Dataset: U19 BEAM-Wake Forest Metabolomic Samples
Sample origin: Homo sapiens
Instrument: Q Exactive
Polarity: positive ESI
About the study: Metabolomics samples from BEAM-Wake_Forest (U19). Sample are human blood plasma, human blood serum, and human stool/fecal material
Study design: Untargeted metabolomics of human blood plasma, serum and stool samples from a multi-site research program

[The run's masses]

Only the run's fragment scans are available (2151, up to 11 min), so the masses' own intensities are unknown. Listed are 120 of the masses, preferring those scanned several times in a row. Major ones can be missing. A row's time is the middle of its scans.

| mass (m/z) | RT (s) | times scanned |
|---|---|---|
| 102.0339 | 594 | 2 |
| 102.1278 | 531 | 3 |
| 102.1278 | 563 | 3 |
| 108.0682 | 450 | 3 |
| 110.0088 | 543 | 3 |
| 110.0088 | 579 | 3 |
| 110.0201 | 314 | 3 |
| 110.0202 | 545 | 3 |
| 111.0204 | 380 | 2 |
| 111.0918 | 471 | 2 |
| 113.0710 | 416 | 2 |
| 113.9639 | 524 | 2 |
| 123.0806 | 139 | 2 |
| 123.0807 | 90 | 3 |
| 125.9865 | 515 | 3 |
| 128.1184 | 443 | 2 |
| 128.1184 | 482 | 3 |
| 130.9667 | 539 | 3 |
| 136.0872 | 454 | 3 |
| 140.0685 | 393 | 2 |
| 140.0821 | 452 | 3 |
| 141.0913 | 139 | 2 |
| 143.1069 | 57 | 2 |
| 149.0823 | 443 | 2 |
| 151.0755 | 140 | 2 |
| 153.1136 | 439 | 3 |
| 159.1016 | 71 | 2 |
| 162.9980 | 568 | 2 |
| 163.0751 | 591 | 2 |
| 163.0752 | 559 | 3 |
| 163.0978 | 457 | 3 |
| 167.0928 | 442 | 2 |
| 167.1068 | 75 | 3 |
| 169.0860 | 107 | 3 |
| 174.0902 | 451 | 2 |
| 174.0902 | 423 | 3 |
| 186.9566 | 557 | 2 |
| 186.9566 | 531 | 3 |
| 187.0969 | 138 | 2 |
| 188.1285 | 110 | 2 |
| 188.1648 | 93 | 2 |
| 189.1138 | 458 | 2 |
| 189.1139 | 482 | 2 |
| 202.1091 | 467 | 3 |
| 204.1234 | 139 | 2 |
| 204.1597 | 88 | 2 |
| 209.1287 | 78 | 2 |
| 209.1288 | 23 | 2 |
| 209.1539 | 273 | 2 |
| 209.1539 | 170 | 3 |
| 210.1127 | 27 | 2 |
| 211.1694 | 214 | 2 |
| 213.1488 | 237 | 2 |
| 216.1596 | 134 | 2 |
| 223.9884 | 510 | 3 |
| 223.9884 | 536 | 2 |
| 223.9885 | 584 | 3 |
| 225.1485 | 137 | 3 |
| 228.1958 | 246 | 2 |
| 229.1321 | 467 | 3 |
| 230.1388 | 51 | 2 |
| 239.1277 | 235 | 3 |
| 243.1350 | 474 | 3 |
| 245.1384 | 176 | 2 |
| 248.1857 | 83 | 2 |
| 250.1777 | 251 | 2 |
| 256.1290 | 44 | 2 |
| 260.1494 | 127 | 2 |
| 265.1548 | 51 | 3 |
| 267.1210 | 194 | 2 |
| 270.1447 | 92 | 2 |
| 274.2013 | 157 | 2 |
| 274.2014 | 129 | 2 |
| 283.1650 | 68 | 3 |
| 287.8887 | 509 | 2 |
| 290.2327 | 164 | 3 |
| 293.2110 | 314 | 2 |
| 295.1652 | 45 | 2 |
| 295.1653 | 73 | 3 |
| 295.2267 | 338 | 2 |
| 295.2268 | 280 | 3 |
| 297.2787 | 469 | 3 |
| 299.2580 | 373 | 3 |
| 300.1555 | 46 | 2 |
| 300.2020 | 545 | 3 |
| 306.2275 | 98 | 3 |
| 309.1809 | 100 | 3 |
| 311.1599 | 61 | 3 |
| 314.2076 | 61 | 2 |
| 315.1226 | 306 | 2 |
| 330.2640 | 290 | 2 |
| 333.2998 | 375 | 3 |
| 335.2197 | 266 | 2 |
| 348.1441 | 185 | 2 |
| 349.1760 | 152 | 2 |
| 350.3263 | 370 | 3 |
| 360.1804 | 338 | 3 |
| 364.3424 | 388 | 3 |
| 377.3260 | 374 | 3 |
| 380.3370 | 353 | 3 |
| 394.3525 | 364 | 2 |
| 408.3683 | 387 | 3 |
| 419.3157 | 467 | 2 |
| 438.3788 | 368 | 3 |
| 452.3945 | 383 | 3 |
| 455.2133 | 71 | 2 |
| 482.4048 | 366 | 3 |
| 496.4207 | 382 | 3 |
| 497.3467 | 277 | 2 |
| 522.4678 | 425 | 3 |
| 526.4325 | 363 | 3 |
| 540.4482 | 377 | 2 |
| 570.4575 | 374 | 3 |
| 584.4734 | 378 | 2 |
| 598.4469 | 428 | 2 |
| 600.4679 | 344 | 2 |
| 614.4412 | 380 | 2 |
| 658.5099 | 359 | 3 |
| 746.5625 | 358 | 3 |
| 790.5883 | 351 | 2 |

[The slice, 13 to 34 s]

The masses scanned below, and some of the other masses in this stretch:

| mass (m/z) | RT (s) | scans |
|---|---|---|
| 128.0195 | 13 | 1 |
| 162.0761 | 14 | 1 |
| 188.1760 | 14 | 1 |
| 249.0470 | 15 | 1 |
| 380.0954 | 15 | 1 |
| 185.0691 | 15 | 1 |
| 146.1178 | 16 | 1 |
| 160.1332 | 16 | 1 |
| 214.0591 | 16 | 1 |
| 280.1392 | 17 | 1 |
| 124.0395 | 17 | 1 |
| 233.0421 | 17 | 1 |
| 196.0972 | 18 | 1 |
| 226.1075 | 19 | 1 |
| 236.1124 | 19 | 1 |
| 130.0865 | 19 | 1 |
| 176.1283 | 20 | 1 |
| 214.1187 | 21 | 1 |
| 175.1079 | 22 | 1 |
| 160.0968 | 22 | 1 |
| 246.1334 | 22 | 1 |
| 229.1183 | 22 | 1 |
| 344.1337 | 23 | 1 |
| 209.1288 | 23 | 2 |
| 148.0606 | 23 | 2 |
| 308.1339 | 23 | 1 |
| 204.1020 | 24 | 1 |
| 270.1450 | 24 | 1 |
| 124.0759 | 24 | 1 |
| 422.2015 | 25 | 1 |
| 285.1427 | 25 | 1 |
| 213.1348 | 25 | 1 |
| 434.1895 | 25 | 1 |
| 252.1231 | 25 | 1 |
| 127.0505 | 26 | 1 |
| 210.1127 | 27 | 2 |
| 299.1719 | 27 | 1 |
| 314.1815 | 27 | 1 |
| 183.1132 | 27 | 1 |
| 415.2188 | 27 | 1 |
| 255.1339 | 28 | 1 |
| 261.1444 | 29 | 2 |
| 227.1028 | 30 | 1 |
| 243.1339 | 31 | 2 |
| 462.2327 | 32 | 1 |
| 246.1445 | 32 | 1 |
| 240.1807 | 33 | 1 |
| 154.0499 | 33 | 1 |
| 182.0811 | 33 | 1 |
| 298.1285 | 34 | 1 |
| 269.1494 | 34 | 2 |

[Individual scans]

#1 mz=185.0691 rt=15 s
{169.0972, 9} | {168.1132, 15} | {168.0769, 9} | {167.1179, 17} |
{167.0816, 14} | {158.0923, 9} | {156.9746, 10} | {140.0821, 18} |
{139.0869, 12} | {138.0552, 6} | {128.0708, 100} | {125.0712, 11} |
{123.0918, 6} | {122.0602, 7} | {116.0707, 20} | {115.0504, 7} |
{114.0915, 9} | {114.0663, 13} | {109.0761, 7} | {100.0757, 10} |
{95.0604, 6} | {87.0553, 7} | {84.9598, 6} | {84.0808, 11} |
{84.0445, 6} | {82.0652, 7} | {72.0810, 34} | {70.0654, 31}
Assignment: Low-mass fragments fit 138.0552 C7H8NO2+, 128.0708 C6H10NO2+, 122.0602 C7H8NO+, 116.0707 C5H10NO2+, 109.0761 C6H9N2+, 95.0604 C5H7N2+, 84.0445 C4H6NO+, 82.0652 C5H8N+, 72.0810 C4H10N+, 70.0654 C4H8N+. Often a marker: 70.0654 (proline immonium); isomers are possible.

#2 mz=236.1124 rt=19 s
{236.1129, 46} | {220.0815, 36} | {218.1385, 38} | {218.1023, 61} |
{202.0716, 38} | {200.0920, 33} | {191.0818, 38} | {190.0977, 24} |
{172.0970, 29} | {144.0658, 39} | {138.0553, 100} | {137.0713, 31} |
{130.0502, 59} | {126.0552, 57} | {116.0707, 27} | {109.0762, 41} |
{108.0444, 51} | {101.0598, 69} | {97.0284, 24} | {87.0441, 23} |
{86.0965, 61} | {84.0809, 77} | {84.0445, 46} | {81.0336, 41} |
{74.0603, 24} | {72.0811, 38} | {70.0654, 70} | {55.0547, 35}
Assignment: Tentative composition C9H18NO6+. (p = 0.59).
Annotated peaks:
  236.1129: precursor
  220.0815: C8H14NO6+ (CH4 lost)
  218.1023: C9H16NO5+ (H2O lost)
  202.0716: C8H12NO5+
  200.0920: C9H14NO4+ (2 H2O lost)
  172.0970: C8H14NO3+ (CH2O2 + H2O lost)
  144.0658: C6H10NO3+ (C3H8O3 lost)
  138.0553: C7H8NO2+
  130.0502: C5H8NO3+ (C4H10O3 lost)
  126.0552: C6H8NO2+
  116.0707: C5H10NO2+ (C4H8O4 lost)
  108.0444: C6H6NO+
  101.0598: C5H9O2+ (C4H9NO4 lost)
  97.0284: C5H5O2+
  87.0441: C4H7O2+ (C5H11NO4 lost)
  86.0965: C5H12N+ (C4H6O6 lost)
  84.0809: C5H10N+ (C4H8O6 lost)
  84.0445: C4H6NO+ (C5H12O5 lost)
  81.0336: C5H5O+
  74.0603: C3H8NO+ (C6H10O5 lost)
  72.0811: C4H10N+ (C5H8O6 lost)
  70.0654: C4H8N+ (C5H10O6 lost)
  55.0547: C4H7+ (C5H11NO6 lost)
Structure candidates for C9H17NO6 [M+H]+, most likely first:
  Methyl 2-acetamido-2-deoxy-glucopyranoside, COC1OC(CO)C(O)C(O)C1NC(C)=O: 0.10
  COC1C(O)C(CO)OC(O)C1NC(C)=O: 0.08
  not listed: 0.82

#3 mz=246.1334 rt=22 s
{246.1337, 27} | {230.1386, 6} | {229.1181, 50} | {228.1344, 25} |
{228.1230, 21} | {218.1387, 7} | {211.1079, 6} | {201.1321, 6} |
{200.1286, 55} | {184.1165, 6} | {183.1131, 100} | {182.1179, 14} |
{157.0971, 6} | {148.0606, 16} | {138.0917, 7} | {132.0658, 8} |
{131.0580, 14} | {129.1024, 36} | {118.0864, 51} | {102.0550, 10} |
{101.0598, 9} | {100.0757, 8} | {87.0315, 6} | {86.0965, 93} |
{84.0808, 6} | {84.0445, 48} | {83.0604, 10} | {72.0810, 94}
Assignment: Ion formula C11H20NO5+; adduct and structure open. (p = 0.95). Likely class: Carboxylic acids and derivatives.
Annotated peaks:
  246.1337: precursor
  228.1230: C11H18NO4+ (H2O lost)
  218.1387: C10H20NO4+ (CO lost)
  200.1286: C10H18NO3+ (CH2O2 lost)
  182.1179: C10H16NO2+ (CH2O2 + H2O lost)
  148.0606: C5H10NO4+ (C6H10O lost)
  138.0917: C8H12NO+ (C3H8O4 lost)
  132.0658: C5H10NO3+ (C6H10O2 lost)
  118.0864: C5H12NO2+ (C6H8O3 lost)
  102.0550: C4H8NO2+ (C7H12O3 lost)
  101.0598: C5H9O2+ (C6H11NO3 lost)
  100.0757: C5H10NO+ (C6H10O4 lost)
  86.0965: C5H12N+ (C6H8O5 lost)
  84.0808: C5H10N+ (C6H10O5 lost)
  84.0445: C4H6NO+ (C7H14O4 lost)
  72.0810: C4H10N+ (C7H10O5 lost)

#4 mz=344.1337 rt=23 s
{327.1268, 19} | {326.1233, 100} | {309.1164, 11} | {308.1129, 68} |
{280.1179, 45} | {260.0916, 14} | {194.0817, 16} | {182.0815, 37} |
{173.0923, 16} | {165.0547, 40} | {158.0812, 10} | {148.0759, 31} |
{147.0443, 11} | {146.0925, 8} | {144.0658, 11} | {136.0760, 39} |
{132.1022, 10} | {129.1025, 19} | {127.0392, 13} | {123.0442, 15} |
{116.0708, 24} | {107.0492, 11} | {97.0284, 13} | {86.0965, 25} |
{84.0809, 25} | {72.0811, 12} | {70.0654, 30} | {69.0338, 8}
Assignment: Likely N-Fructosyl tyrosine, O=C(O)C(Cc1ccc(O)cc1)NCC1(O)OC(CO)C(O)C1O or a close isomer (C15H21NO8, [M+H]+). (p = 0.88). Likely class: Carboxylic acids and derivatives.
Annotated peaks:
  326.1233: C15H20NO7+ (H2O lost)
  308.1129: C15H18NO6+ (2 H2O lost)
  280.1179: C14H18NO5+ (CH2O2 + H2O lost)
  260.0916: C14H14NO4+
  194.0817: C10H12NO3+ (C5H10O5 lost)
  182.0815: C9H12NO3+ (C6H10O5 lost)
  165.0547: C9H9O3+ (C6H13NO5 lost)
  158.0812: C7H12NO3+ (C8H10O5 lost)
  148.0759: C9H10NO+ (C6H12O7 lost)
  147.0443: C9H7O2+ (C6H15NO6 lost)
  144.0658: C6H10NO3+
  136.0760: C8H10NO+
  132.1022: C6H14NO2+
  127.0392: C6H7O3+
  123.0442: C7H7O2+
  116.0708: C5H10NO2+
  107.0492: C7H7O+
  97.0284: C5H5O2+
  86.0965: C5H12N+
  84.0809: C5H10N+
  72.0811: C4H10N+
  70.0654: C4H8N+
  69.0338: C4H5O+
Structure candidates for C15H21NO8 [M+H]+, most likely first:
  N-Fructosyl tyrosine, O=C(O)C(Cc1ccc(O)cc1)NCC1(O)OC(CO)C(O)C1O: 0.27
  N-(1-deoxy-fructopyranos-1-yl)-tyrosine betaine, O=C(O)C(Cc1ccc(O)cc1)NCC1(O)OCC(O)C(O)C1O: 0.15
  O=C(O)C(Cc1ccc(O)cc1)NCC(=O)C(O)C(O)C(O)CO: 0.03
  not listed: 0.55

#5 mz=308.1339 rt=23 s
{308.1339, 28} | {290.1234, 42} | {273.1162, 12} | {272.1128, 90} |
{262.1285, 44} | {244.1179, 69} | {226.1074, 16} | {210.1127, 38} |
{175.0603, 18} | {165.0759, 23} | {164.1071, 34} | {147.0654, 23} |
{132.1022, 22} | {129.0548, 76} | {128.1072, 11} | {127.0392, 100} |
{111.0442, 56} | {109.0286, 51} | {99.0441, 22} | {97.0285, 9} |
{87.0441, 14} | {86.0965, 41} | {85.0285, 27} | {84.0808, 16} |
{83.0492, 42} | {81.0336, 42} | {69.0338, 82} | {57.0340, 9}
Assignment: Ion formula C12H22NO8+; adduct and structure open. (p = 1.00).
Annotated peaks:
  308.1339: precursor
  290.1234: C12H20NO7+ (H2O lost)
  272.1128: C12H18NO6+ (2 H2O lost)
  262.1285: C11H20NO6+ (CH2O2 lost)
  244.1179: C11H18NO5+ (CH2O2 + H2O lost)
  226.1074: C11H16NO4+
  210.1127: C11H16NO3+
  175.0603: C7H11O5+ (C5H11NO3 lost)
  165.0759: C6H13O5+ (C6H9NO3 lost)
  164.1071: C10H14NO+
  147.0654: C6H11O4+ (C6H11NO4 lost)
  132.1022: C6H14NO2+ (C6H8O6 lost)
  129.0548: C6H9O3+ (C6H13NO5 lost)
  128.1072: C7H14NO+ (C5H8O7 lost)
  127.0392: C6H7O3+ (C6H15NO5 lost)
  111.0442: C6H7O2+ (C6H15NO6 lost)
  109.0286: C6H5O2+
  99.0441: C5H7O2+
  97.0285: C5H5O2+
  87.0441: C4H7O2+
  86.0965: C5H12N+
  85.0285: C4H5O2+
  84.0808: C5H10N+
  83.0492: C5H7O+
  81.0336: C5H5O+
  69.0338: C4H5O+
  57.0340: C3H5O+

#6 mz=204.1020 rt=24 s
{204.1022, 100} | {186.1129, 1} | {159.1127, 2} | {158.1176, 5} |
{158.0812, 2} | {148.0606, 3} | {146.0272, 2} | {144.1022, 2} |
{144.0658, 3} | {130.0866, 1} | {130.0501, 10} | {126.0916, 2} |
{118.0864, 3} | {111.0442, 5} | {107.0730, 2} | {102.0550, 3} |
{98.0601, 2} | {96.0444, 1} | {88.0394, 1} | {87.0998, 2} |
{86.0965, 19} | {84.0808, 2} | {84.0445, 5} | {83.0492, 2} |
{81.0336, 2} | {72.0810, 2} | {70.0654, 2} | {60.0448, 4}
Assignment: Tentative composition C12H14NO2+. This scan alone may not settle the call.

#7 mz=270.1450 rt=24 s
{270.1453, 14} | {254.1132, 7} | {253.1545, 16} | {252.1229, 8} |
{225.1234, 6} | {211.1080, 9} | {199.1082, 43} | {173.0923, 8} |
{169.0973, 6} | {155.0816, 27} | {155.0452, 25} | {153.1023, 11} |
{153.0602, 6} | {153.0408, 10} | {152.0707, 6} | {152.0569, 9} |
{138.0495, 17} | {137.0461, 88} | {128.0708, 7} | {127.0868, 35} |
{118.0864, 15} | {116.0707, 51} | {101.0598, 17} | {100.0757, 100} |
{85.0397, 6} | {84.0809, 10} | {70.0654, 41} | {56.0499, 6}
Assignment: Ion C12H20N3O4+, likely [M+H]+ of C12H19N3O4; structure open. (p = 0.80).
Annotated peaks:
  270.1453: precursor
  254.1132: C11H16N3O4+ (CH4 lost)
  225.1234: C11H17N2O3+ (CH3NO lost)
  211.1080: C10H15N2O3+ (C2H5NO lost)
  199.1082: C9H15N2O3+ (C3H5NO lost)
  173.0923: C7H13N2O3+ (C5H7NO lost)
  169.0973: C8H13N2O2+ (C4H7NO2 lost)
  155.0816: C7H11N2O2+ (C5H9NO2 lost)
  155.0452: C6H7N2O3+ (C6H13NO lost)
  153.1023: C8H13N2O+ (C4H7NO3 lost)
  152.0707: C8H10NO2+ (C4H10N2O2 lost)
  128.0708: C6H10NO2+ (C6H10N2O2 lost)
  127.0868: C6H11N2O+ (C6H9NO3 lost)
  118.0864: C5H12NO2+ (C7H8N2O2 lost)
  116.0707: C5H10NO2+ (C7H10N2O2 lost)
  101.0598: C5H9O2+ (C7H11N3O2 lost)
  100.0757: C5H10NO+ (C7H10N2O3 lost)
  85.0397: C3H5N2O+ (C9H15NO3 lost)
  84.0809: C5H10N+ (C7H10N2O4 lost)
  70.0654: C4H8N+
  56.0499: C3H6N+
Structure candidates for C12H19N3O4 [M+H]+, most likely first:
  Pro-Gly-Pro, O=C(NCC(=O)N1CCCC1C(=O)O)C1CCCN1: 0.12
  Gly-Pro-Pro, NCC(=O)N1CCCC1C(=O)N1CCCC1C(=O)O: 0.07
  CC=C(NC(=O)C(C)N)C(=O)N1CCCC1C(=O)O (in silico): 0.04
  not listed: 0.77

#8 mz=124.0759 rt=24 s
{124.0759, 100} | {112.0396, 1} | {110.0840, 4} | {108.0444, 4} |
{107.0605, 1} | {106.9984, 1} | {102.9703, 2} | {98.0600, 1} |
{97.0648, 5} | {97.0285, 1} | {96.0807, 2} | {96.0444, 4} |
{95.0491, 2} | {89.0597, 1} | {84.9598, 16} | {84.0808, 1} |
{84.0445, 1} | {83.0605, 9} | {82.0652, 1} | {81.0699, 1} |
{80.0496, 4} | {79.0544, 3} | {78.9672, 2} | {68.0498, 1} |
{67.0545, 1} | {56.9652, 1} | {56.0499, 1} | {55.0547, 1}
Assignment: Ion formula C7H10NO+; adduct and structure open. This scan alone may not settle the call.

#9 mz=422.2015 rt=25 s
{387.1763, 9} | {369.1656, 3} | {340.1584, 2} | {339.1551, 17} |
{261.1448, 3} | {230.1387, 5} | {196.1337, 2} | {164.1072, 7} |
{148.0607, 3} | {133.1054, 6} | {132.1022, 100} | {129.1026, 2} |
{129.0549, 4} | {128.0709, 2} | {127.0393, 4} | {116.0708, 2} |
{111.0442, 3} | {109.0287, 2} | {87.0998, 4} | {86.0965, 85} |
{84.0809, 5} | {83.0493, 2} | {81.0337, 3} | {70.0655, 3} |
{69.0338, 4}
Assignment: Low-mass fragments fit 164.1072 C10H14NO+, 132.1022 C6H14NO2+, 86.0965 C5H12N+. Often a marker: 86.0965 (leucine or isoleucine immonium); isomers are possible.

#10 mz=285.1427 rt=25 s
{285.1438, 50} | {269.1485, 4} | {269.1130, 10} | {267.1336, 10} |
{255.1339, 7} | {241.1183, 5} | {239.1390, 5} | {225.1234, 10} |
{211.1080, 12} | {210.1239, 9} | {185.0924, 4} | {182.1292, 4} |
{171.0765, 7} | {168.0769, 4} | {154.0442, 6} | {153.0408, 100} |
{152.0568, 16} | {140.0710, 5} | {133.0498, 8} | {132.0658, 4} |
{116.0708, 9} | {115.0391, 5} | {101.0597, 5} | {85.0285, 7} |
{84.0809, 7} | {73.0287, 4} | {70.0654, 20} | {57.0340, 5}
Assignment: Tentative composition C11H22N2NaO5+. Another ion of the same compound would help confirm this. (p = 0.67).
Annotated peaks:
  285.1438: precursor
  225.1234: C11H17N2O3+
  211.1080: C10H15N2O3+
  185.0924: C8H13N2O3+
  171.0765: C7H11N2O3+
  140.0710: C7H10NO2+
  133.0498: C5H9O4+ (C6H13N2NaO lost)
  116.0708: C5H10NO2+ (C6H12NNaO3 lost)
  115.0391: C5H7O3+ (C6H15N2NaO2 lost)
  101.0597: C5H9O2+ (C6H13N2NaO3 lost)
  85.0285: C4H5O2+
  84.0809: C5H10N+
  73.0287: C3H5O2+
  70.0654: C4H8N+
  57.0340: C3H5O+

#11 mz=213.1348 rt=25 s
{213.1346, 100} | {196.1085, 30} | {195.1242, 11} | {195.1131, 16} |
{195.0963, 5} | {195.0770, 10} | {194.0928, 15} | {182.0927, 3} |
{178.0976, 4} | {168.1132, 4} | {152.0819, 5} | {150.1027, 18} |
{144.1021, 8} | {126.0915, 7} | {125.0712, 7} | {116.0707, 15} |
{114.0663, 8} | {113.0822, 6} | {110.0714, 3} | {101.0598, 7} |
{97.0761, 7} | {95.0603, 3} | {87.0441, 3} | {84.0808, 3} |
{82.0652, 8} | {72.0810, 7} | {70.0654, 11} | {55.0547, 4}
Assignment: Ion C9H17N4O2+, likely [M+H]+ of C9H16N4O2; structure open. (p = 0.84).
Annotated peaks:
  213.1346: precursor
  196.1085: C9H14N3O2+ (NH3 lost)
  195.1242: C9H15N4O+ (H2O lost)
  182.0927: C8H12N3O2+ (CH5N lost)
  178.0976: C9H12N3O+ (H2O + NH3 lost)
  168.1132: C8H14N3O+ (CH3NO lost)
  152.0819: C7H10N3O+ (C2H7NO lost)
  150.1027: C8H12N3+ (CH5NO2 lost)
  144.1021: C7H14NO2+ (C2H3N3 lost)
  126.0915: C7H12NO+ (C2H5N3O lost)
  125.0712: C6H9N2O+ (C3H8N2O lost)
  116.0707: C5H10NO2+ (C4H7N3 lost)
  114.0663: C4H8N3O+ (C5H9NO lost)
  113.0822: C4H9N4+ (C5H8O2 lost)
  110.0714: C5H8N3+ (C4H9NO2 lost)
  101.0598: C5H9O2+ (C4H8N4 lost)
  97.0761: C5H9N2+ (C4H8N2O2 lost)
  95.0603: C5H7N2+ (C4H10N2O2 lost)
  87.0441: C4H7O2+ (C5H10N4 lost)
  84.0808: C5H10N+ (C4H7N3O2 lost)
  82.0652: C5H8N+ (C4H9N3O2 lost)
  72.0810: C4H10N+ (C5H7N3O2 lost)
  70.0654: C4H8N+ (C5H9N3O2 lost)
  55.0547: C4H7+ (C5H10N4O2 lost)

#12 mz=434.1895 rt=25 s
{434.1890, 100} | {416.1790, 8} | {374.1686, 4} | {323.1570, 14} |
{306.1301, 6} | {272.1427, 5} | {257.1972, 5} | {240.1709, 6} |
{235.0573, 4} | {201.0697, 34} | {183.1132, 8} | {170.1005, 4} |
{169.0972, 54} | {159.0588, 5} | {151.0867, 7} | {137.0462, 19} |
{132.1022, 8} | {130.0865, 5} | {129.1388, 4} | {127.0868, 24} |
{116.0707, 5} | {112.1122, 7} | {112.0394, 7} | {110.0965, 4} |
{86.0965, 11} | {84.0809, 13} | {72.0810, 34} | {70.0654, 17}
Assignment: Ion C17H32N5O4S2+, likely [M+H]+ of C17H31N5O4S2; structure open. (p = 0.85). Likely class: Carboxylic acids and derivatives.
Annotated peaks:
  434.1890: precursor
  416.1790: C17H30N5O3S2+ (H2O lost)
  374.1686: C15H28N5O2S2+ (C2H4O2 lost)
  323.1570: C12H27N4O2S2+ (C5H5NO2 lost)
  306.1301: C12H24N3O2S2+ (C5H8N2O2 lost)
  272.1427: C12H22N3O2S+ (C5H10N2O2S lost)
  257.1972: C12H25N4O2+ (C5H7NO2S2 lost)
  240.1709: C12H22N3O2+ (C5H10N2O2S2 lost)
  183.1132: C9H15N2O2+
  169.0972: C8H13N2O2+
  159.0588: C6H11N2OS+
  151.0867: C8H11N2O+
  132.1022: C6H14NO2+
  130.0865: C6H12NO2+
  129.1388: C7H17N2+
  127.0868: C6H11N2O+
  116.0707: C5H10NO2+
  112.1122: C7H14N+
  112.0394: C5H6NO2+
  110.0965: C7H12N+
  86.0965: C5H12N+
  84.0809: C5H10N+
  72.0810: C4H10N+
  70.0654: C4H8N+

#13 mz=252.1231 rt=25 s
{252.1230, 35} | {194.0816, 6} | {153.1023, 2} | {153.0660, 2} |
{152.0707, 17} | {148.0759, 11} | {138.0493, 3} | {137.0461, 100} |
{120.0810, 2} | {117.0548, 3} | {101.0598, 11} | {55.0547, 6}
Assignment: Ion formula C13H18NO4+; adduct and structure open. This scan alone may not settle the call.

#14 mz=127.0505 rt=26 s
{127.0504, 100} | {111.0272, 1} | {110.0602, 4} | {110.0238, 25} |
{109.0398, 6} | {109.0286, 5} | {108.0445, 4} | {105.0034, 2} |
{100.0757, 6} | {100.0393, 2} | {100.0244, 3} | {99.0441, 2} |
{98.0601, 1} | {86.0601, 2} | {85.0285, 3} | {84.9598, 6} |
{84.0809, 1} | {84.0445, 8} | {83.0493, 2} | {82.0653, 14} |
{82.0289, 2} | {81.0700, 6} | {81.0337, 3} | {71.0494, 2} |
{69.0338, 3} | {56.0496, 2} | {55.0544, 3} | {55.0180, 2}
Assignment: Tentatively Thymine, Cc1cnc(O)nc1O (C5H6N2O2, [M+H]+).

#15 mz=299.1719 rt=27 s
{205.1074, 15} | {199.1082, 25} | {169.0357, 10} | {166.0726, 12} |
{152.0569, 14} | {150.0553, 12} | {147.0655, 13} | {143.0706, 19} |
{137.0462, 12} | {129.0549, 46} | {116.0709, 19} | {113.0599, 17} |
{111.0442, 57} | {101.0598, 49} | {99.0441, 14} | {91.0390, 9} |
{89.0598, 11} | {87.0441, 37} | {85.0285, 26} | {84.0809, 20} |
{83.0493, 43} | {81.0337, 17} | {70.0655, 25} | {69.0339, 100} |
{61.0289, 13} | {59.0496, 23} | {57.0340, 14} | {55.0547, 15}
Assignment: Low-mass fragments fit 137.0462 C5H5N4O+, 116.0709 C5H10NO2+, 113.0599 C6H9O2+, 111.0442 C6H7O2+, 101.0598 C5H9O2+, 99.0441 C5H7O2+, 91.0390 C3H7O3+, 89.0598 C4H9O2+, 87.0441 C4H7O2+, 85.0285 C4H5O2+, 84.0809 C5H10N+, 83.0493 C5H7O+, 81.0337 C5H5O+, 70.0655 C4H8N+, 69.0339 C4H5O+, 61.0289 C2H5O2+, 59.0496 C3H7O+, 57.0340 C3H5O+, 55.0547 C4H7+. Often a marker: 84.0809 (lysine or pipecolate immonium), 70.0655 (proline immonium); isomers are possible. Tentative formulas, best first: C13H23N4O4+, score 0.10.

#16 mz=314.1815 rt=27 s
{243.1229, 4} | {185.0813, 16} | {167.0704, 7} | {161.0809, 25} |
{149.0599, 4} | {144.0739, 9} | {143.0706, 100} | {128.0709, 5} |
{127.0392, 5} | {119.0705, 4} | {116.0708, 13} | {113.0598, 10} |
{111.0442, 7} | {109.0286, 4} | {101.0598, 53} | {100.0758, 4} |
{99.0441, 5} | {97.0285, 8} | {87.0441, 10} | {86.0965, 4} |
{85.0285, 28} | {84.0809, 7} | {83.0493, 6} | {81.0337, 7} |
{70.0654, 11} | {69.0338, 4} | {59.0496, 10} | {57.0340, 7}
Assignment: Ion C12H28NO8+, likely [M+NH4]+ of C12H24O8; structure open. (p = 0.81).
Annotated peaks:
  185.0813: C9H13O4+
  167.0704: C9H11O3+
  161.0809: C7H13O4+
  143.0706: C7H11O3+
  127.0392: C6H7O3+
  119.0705: C5H11O3+ (C7H17NO5 lost)
  113.0598: C6H9O2+
  111.0442: C6H7O2+
  109.0286: C6H5O2+
  101.0598: C5H9O2+
  99.0441: C5H7O2+
  97.0285: C5H5O2+
  87.0441: C4H7O2+
  85.0285: C4H5O2+
  83.0493: C5H7O+
  81.0337: C5H5O+
  59.0496: C3H7O+
  57.0340: C3H5O+

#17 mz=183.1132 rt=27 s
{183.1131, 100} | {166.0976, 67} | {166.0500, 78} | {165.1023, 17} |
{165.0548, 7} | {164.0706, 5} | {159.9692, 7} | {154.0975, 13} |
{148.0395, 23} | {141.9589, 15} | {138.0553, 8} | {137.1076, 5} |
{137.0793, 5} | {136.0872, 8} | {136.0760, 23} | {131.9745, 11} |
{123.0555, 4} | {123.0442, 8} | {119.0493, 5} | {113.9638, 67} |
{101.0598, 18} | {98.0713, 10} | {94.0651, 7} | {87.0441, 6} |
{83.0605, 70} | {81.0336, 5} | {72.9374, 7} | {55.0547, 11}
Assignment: Ion formula C9H15N2O2+; adduct and structure open. This scan alone may not settle the call.

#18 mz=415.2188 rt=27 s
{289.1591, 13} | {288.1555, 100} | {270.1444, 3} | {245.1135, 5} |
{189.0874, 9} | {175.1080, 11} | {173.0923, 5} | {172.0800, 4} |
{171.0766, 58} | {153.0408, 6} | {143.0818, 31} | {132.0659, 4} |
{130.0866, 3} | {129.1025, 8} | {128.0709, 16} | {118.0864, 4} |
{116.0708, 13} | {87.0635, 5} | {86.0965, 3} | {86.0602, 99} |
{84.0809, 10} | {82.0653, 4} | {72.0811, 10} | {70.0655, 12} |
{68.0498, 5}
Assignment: Ion C18H31N4O7+, likely [M+H]+ of C18H30N4O7; structure open. (p = 0.94). Likely class: Carboxylic acids and derivatives.
Annotated peaks:
  288.1555: C12H22N3O5+ (C6H9NO2 lost)
  245.1135: C10H17N2O5+ (C8H14N2O2 lost)
  189.0874: C7H13N2O4+
  175.1080: C7H15N2O3+
  173.0923: C7H13N2O3+
  171.0766: C7H11N2O3+
  153.0408: C5H5N4O2+
  143.0818: C6H11N2O2+
  132.0659: C5H10NO3+
  129.1025: C6H13N2O+
  128.0709: C6H10NO2+
  118.0864: C5H12NO2+
  116.0708: C5H10NO2+
  86.0602: C4H8NO+
  84.0809: C5H10N+
  82.0653: C5H8N+
  72.0811: C4H10N+
  70.0655: C4H8N+
  68.0498: C4H6N+

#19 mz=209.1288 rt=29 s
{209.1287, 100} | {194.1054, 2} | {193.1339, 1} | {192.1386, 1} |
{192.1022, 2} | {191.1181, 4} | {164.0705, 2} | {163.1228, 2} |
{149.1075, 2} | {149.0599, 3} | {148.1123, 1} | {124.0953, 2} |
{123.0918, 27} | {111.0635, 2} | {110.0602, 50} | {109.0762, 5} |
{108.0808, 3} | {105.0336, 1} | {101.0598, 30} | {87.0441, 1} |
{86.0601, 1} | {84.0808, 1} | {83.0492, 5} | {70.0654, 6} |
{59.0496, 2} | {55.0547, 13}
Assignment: Tentative composition C11H17N2O2+. (p = 0.84).
Annotated peaks:
  209.1287: precursor
  191.1181: C11H15N2O+ (H2O lost)
  163.1228: C10H15N2+ (CH2O2 lost)
  149.0599: C9H9O2+ (C2H8N2 lost)
  123.0918: C7H11N2+ (C4H6O2 lost)
  110.0602: C6H8NO+ (C5H9NO lost)
  109.0762: C6H9N2+ (C5H8O2 lost)
  108.0808: C7H10N+ (C4H7NO2 lost)
  101.0598: C5H9O2+ (C6H8N2 lost)
  83.0492: C5H7O+ (C6H10N2O lost)
  70.0654: C4H8N+ (C7H9NO2 lost)
  59.0496: C3H7O+ (C8H10N2O lost)
  55.0547: C4H7+ (C7H10N2O2 lost)

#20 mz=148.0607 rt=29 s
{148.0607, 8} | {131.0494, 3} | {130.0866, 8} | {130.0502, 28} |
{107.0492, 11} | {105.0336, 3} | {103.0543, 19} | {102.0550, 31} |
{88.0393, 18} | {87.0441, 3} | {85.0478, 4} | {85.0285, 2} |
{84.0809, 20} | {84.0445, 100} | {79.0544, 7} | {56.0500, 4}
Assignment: Tentative: glutamic acid (C5H9NO4, [M+H]+), NC(CCC(=O)O)C(=O)O, or a close isomer.
Annotated peaks:
  148.0607: precursor
  130.0502: C5H8NO3+ (H2O lost)
  102.0550: C4H8NO2+ (CH2O2 lost)
  85.0285: C4H5O2+ (CH5NO2 lost)
  84.0445: C4H6NO+ (CH2O2 + H2O lost)
  56.0500: C3H6N+ (C2H4O4 lost)

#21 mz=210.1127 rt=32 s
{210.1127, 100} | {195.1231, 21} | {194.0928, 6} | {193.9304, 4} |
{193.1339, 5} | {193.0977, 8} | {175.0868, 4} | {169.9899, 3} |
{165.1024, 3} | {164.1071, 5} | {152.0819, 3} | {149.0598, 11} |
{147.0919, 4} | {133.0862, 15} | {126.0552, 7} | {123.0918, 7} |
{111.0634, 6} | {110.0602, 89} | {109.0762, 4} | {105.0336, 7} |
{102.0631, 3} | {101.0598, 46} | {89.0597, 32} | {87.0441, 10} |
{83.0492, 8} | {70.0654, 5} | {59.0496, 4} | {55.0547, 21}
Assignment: Ion formula C11H16NO3+; adduct and structure open. This scan alone may not settle the call. (p = 0.91).
Annotated peaks:
  210.1127: precursor
  164.1071: C10H14NO+ (CH2O2 lost)
  149.0598: C9H9O2+ (C2H7NO lost)
  126.0552: C6H8NO2+ (C5H8O lost)
  110.0602: C6H8NO+ (C5H8O2 lost)
  105.0336: C7H5O+ (C4H11NO2 lost)
  101.0598: C5H9O2+ (C6H7NO lost)
  87.0441: C4H7O2+ (C7H9NO lost)
  83.0492: C5H7O+ (C6H9NO2 lost)
  70.0654: C4H8N+ (C7H8O3 lost)
  59.0496: C3H7O+ (C8H9NO2 lost)
  55.0547: C4H7+ (C7H9NO3 lost)

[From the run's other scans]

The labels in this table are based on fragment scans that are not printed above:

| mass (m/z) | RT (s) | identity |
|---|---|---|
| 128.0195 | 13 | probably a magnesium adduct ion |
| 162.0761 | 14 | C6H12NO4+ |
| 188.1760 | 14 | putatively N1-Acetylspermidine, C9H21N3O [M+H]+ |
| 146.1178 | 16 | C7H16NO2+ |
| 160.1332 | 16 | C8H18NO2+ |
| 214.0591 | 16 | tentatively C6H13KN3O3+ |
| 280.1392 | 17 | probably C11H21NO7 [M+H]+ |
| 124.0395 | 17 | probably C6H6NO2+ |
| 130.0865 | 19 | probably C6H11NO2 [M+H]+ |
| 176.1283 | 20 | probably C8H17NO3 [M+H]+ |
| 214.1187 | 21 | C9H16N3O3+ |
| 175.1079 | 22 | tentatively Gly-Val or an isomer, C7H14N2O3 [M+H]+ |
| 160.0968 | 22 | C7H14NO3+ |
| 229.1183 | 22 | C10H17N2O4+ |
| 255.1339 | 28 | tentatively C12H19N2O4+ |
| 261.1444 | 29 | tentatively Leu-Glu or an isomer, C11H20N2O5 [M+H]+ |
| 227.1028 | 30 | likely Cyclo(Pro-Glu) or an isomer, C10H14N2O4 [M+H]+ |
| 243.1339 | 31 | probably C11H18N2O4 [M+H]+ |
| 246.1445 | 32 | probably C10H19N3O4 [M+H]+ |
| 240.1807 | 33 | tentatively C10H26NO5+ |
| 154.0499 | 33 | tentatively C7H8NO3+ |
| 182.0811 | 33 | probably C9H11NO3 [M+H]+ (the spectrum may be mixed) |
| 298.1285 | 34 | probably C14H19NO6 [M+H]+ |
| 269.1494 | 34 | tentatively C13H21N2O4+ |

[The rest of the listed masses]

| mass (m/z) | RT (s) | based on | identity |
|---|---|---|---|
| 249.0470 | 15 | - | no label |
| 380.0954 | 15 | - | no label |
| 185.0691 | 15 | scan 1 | no label |
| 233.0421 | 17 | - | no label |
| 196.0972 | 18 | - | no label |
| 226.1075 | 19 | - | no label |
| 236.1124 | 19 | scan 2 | tentatively C9H18NO6+ |
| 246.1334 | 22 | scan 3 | C11H20NO5+ |
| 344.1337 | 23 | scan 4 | likely N-Fructosyl tyrosine or an isomer, C15H21NO8 [M+H]+ |
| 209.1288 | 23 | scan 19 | tentatively C11H17N2O2+ |
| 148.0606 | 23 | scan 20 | tentatively glutamic acid or an isomer, C5H9NO4 [M+H]+ |
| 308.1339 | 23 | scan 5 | C12H22NO8+ |
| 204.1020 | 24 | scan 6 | tentatively C12H14NO2+ |
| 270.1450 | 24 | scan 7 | probably C12H19N3O4 [M+H]+ |
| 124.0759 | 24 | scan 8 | probably C7H10NO+ |
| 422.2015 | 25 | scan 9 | no label |
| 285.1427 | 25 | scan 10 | tentatively C11H22N2NaO5+ |
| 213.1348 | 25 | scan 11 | probably C9H16N4O2 [M+H]+ |
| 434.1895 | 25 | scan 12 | probably C17H31N5O4S2 [M+H]+ |
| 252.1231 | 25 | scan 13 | probably C13H18NO4+ |
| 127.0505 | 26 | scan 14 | tentatively Thymine, C5H6N2O2 [M+H]+ |
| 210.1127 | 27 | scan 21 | probably C11H16NO3+ |
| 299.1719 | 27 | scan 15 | no label |
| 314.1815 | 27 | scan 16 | probably C12H24O8 [M+NH4]+ |
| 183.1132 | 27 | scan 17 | probably C9H15N2O2+ |
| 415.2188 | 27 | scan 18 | probably C18H30N4O7 [M+H]+ |
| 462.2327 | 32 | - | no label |